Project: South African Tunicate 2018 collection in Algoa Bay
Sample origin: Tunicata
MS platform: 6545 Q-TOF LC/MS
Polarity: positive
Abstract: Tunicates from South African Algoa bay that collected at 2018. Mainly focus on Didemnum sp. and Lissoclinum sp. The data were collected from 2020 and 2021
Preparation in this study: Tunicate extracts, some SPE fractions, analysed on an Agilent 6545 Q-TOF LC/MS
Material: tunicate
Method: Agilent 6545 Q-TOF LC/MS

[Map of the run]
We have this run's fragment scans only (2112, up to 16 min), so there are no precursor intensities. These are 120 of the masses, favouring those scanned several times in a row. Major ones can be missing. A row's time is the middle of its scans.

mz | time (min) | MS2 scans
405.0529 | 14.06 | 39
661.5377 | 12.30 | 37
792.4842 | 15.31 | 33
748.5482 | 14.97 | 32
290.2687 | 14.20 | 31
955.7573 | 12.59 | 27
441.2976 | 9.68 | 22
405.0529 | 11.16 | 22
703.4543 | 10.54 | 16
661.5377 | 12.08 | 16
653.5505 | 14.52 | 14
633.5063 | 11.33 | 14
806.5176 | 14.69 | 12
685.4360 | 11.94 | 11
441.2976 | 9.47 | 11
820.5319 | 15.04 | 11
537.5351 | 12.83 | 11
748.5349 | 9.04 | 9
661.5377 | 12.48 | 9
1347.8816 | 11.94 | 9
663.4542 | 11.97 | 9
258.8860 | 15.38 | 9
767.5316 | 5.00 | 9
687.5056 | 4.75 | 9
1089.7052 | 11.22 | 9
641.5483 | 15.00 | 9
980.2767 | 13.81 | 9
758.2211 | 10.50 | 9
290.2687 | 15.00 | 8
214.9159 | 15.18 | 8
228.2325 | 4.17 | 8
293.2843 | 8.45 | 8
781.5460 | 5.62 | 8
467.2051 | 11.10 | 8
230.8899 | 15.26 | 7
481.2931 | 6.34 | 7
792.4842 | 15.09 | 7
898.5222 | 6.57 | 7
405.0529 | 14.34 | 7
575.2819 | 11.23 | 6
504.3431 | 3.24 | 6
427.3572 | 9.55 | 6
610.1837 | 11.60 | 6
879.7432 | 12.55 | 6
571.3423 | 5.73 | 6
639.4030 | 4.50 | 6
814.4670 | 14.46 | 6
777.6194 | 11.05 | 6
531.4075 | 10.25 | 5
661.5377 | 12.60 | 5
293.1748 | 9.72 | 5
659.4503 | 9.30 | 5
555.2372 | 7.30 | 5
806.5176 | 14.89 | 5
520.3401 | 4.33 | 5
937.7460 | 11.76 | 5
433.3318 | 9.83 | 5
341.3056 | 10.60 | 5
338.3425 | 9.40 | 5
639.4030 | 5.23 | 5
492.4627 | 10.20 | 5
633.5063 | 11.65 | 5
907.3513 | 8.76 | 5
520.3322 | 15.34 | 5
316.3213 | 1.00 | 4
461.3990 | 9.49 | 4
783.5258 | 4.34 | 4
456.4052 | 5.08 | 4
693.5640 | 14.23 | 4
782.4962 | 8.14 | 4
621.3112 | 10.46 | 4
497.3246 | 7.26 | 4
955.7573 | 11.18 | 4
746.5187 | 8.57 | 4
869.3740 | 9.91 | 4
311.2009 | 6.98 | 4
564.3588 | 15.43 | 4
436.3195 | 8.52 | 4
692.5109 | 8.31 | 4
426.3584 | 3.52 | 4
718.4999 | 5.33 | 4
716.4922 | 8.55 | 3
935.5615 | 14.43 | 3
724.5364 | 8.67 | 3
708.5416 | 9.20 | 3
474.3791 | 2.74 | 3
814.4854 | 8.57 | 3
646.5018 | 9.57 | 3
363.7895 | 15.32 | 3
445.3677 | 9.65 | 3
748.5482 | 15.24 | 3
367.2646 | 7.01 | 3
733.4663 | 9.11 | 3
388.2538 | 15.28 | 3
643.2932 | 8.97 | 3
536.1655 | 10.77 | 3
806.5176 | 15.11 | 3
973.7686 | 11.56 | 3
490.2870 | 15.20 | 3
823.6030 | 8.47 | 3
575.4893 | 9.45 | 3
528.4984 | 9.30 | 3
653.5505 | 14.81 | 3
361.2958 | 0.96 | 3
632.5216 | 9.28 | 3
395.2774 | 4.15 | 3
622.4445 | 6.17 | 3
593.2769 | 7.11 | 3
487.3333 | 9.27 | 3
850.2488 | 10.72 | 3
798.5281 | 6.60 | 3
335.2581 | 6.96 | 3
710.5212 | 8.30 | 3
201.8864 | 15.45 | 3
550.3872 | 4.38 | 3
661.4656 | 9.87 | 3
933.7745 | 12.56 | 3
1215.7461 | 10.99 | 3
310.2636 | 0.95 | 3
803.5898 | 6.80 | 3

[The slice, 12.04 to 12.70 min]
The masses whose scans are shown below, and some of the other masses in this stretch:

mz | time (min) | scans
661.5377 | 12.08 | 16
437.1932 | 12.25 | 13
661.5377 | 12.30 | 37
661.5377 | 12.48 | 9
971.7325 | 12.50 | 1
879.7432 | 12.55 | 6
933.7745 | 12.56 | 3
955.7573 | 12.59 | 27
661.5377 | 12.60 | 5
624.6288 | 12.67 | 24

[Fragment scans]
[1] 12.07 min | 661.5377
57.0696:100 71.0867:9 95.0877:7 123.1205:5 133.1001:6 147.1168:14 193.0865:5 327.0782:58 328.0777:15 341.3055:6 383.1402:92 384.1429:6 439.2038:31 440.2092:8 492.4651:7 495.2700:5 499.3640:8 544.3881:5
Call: Tentative composition C39H74NaO6+. A better scan would help confirm this.

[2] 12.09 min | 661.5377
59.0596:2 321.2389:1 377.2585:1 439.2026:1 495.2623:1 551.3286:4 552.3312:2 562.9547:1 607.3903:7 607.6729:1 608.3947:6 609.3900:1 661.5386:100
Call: Tentative composition C39H74NaO6+. A better scan would help confirm this.

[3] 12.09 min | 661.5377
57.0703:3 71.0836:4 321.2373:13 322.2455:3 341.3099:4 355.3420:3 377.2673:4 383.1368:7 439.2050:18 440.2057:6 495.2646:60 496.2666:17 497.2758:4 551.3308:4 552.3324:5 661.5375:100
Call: Tentative composition C39H74NaO6+.

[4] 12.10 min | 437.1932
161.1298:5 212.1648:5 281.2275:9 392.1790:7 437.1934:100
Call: Tentative composition C24H30NaO6+. A better scan would help confirm this.
Ranked candidates for C24H30O6 [M+Na]+: Eplerenone, COC(=O)C1CC2=CC(=O)CCC2(C)C23OC2CC2(C)C(CCC24CCC(=O)O4)C13 (32%); not listed (68%)
Assigned peaks: m/z 437.1934 C24H30NaO6+ (precursor); m/z 281.2275 C21H29+

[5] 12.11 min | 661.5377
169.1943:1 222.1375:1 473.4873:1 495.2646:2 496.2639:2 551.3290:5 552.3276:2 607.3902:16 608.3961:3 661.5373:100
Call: Tentative composition C39H74NaO6+. A better scan would help confirm this.

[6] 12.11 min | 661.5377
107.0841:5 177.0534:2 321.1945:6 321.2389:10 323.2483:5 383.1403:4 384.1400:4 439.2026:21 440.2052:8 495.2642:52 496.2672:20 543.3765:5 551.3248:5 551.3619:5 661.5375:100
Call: Tentative composition C39H74NaO6+.

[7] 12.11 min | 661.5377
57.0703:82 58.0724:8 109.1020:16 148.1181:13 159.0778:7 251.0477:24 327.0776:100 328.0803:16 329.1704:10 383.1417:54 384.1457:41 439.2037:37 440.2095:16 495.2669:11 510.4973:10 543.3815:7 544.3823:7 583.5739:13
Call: Tentative composition C39H74NaO6+. A better scan would help confirm this.

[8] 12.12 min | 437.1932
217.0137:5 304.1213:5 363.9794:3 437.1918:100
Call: Tentative composition C24H30NaO6+.
Ranked candidates for C24H30O6 [M+Na]+: Fukanedone c, CC(C)=CC(=O)C=C(C)CCCC1(C)OC(=O)C(C(=O)c2ccc(O)cc2O)C1C (25%); not listed (75%)

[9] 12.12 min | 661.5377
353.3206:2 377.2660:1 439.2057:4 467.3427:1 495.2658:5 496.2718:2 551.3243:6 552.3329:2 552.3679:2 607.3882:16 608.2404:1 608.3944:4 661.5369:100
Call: Tentative composition C39H74NaO6+. A better scan would help confirm this.

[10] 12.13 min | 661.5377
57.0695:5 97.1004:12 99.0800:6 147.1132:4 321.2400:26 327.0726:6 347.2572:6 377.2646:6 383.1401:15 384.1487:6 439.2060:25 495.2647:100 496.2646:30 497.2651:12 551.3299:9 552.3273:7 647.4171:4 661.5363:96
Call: Tentative composition C39H74NaO6+. Much of the strong signal is not assigned to this ion.

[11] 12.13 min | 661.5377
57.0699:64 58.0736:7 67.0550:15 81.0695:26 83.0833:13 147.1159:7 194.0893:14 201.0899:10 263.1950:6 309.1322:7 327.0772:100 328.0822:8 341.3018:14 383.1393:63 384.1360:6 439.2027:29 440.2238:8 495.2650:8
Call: Tentative composition C39H74NaO6+. A better scan would help confirm this.

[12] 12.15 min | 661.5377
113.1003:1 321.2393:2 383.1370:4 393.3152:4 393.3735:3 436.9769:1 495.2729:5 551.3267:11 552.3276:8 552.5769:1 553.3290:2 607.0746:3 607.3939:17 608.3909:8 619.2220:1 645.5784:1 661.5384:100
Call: Tentative composition C39H74NaO6+. A better scan would help confirm this.

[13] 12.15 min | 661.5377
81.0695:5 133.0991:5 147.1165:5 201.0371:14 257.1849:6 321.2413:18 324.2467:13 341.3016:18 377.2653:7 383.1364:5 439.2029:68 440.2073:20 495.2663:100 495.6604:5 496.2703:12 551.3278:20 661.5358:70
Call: Tentative composition C39H74NaO6+. Much of the strong signal is not assigned to this ion.

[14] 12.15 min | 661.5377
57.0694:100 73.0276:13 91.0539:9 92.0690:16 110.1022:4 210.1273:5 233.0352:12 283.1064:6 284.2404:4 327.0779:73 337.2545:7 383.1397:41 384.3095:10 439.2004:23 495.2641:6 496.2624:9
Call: Tentative composition C39H74NaO6+. A better scan would help confirm this.

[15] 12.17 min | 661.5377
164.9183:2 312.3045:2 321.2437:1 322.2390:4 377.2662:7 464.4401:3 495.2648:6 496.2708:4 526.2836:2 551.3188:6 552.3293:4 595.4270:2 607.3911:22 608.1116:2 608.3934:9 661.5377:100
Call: Tentative composition C39H74NaO6+. A better scan would help confirm this.

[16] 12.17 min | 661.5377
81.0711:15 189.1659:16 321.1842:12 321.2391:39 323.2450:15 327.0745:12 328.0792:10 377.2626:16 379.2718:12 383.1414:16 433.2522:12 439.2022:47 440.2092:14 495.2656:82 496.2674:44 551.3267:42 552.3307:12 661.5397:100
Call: Tentative composition C39H74NaO6+. Much of the strong signal is not assigned to this ion.

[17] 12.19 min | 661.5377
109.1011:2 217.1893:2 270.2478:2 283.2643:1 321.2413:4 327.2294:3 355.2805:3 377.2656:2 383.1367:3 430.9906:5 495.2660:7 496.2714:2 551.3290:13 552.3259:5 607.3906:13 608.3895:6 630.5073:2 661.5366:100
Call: Tentative composition C39H74NaO6+. A better scan would help confirm this.

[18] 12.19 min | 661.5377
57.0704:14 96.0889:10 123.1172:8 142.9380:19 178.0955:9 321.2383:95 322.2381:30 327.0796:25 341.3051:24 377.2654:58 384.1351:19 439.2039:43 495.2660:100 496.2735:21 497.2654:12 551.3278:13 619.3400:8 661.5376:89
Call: Tentative composition C39H74NaO6+.

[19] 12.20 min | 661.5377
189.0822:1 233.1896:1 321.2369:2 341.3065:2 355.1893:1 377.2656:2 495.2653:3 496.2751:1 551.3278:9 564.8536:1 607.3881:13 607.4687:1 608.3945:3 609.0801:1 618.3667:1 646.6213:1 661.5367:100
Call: Tentative composition C39H74NaO6+. A better scan would help confirm this.

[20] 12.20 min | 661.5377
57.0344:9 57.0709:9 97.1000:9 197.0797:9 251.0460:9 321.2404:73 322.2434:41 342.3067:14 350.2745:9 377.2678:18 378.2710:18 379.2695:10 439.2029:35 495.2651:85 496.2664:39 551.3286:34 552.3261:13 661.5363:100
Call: Tentative composition C39H74NaO6+. Much of the strong signal is not assigned to this ion.

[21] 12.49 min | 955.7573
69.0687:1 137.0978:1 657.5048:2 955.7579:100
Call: Tentative composition C57H104NaO9+.

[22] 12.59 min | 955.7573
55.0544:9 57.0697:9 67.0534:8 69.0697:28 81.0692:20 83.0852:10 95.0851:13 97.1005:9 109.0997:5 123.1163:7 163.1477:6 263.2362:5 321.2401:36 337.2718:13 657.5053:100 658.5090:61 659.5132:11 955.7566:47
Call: Tentative composition C57H104NaO9+.
Assigned peaks: m/z 955.7566 C57H104NaO9+ (precursor); m/z 321.2401 C18H34NaO3+; m/z 263.2362 C18H31O+; m/z 163.1477 C12H19+; m/z 123.1163 C9H15+; m/z 97.1005 C7H13+; m/z 95.0851 C7H11+; m/z 83.0852 C6H11+; m/z 81.0692 C6H9+; m/z 69.0697 C5H9+; m/z 67.0534 C5H7+; m/z 57.0697 C4H9+; m/z 55.0544 C4H7+

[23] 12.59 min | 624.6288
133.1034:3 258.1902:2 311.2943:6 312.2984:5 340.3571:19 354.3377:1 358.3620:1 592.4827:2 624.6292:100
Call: Tentatively 2-[2-hydroxyethyl(octadecyl)amino]ethyl octadecanoate, CCCCCCCCCCCCCCCCCCN(CCO)CCOC(=O)CCCCCCCCCCCCCCCCC or a related isomer (C40H81NO3, [M+H]+). Class: Fatty Acyls.
Assigned peaks: m/z 624.6292 C40H82NO3+ (precursor); m/z 354.3377 C22H44NO2+; m/z 340.3571 C22H46NO+; m/z 311.2943 C20H39O2+

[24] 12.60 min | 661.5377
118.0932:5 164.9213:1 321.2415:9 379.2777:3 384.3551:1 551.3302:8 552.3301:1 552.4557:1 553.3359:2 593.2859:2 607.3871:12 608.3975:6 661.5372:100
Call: Tentative composition C39H74NaO6+.

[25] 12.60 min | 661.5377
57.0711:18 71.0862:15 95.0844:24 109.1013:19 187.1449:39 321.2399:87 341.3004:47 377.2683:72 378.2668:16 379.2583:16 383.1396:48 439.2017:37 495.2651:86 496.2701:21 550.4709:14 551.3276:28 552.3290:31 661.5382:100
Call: Tentative composition C39H74NaO6+. A better scan would help confirm this.

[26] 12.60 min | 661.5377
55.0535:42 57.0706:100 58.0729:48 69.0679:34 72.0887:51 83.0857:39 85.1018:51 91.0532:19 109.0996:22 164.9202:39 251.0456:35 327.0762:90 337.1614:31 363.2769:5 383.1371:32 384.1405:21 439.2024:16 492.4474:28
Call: Tentative composition C39H74NaO6+. A better scan would help confirm this.

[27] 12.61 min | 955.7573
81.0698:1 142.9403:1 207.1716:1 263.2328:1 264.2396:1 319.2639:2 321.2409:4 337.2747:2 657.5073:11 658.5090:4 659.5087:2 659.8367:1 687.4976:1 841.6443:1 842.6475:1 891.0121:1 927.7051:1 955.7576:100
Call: Tentative composition C57H104NaO9+.
Assigned peaks: m/z 955.7576 C57H104NaO9+ (precursor); m/z 337.2747 C21H37O3+; m/z 319.2639 C21H35O2+; m/z 207.1716 C12H24NaO+; m/z 81.0698 C6H9+

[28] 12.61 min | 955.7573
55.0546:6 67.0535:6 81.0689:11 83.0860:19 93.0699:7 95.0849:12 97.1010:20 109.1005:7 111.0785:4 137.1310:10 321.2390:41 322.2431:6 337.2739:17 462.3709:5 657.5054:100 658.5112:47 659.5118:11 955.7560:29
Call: Likely formula C57H104O9 ([M+Na]+, ion C57H104NaO9+). Class: Glycerolipids.
Assigned peaks: m/z 955.7560 C57H104NaO9+ (precursor); m/z 337.2739 C21H37O3+; m/z 321.2390 C18H34NaO3+; m/z 111.0785 C5H12NaO+; m/z 109.1005 C8H13+; m/z 97.1010 C7H13+; m/z 95.0849 C7H11+; m/z 93.0699 C7H9+; m/z 83.0860 C6H11+; m/z 81.0689 C6H9+; m/z 67.0535 C5H7+; m/z 55.0546 C4H7+

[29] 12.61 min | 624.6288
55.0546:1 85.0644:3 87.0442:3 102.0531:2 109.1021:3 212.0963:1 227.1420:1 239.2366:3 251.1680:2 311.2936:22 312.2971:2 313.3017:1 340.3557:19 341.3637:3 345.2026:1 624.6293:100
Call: Tentatively 2-[2-hydroxyethyl(octadecyl)amino]ethyl octadecanoate, CCCCCCCCCCCCCCCCCCN(CCO)CCOC(=O)CCCCCCCCCCCCCCCCC or a related isomer (C40H81NO3, [M+H]+). Class: Fatty Acyls. A better scan would help confirm this.
Assigned peaks: m/z 624.6293 C40H82NO3+ (precursor); m/z 340.3557 C22H46NO+; m/z 311.2936 C20H39O2+; m/z 239.2366 C16H31O+; m/z 87.0442 C4H7O2+; m/z 85.0644 C5H9O+; m/z 55.0546 C4H7+

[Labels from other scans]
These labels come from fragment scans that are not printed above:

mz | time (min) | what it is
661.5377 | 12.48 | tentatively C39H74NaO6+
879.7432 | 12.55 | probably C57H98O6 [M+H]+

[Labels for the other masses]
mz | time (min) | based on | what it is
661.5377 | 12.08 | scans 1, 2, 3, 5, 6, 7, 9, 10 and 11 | tentatively C39H74NaO6+
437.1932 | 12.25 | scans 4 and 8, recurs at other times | tentatively C24H30NaO6+ (perhaps background, or a peak's tail)
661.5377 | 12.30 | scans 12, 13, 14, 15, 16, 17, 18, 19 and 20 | tentatively C39H74NaO6+
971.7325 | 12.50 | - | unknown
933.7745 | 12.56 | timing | probably [M+H]+ of the molecule that gives 955.7573 (C57H104O9)
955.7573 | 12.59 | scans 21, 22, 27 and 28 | probably C57H104O9 [M+Na]+
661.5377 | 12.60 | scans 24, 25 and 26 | tentatively C39H74NaO6+
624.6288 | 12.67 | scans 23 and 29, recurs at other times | tentatively 2-[2-hydroxyethyl(octadecyl)amino]ethyl octadecanoate or an isomer, C40H81NO3 [M+H]+, usually a lab contaminant (perhaps background, or a peak's tail)

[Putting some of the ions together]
- At 12.59 min, 2 masses probably come from one molecule, C57H104O9: 955.7573 [M+Na]+ and 933.7745 [M+H]+.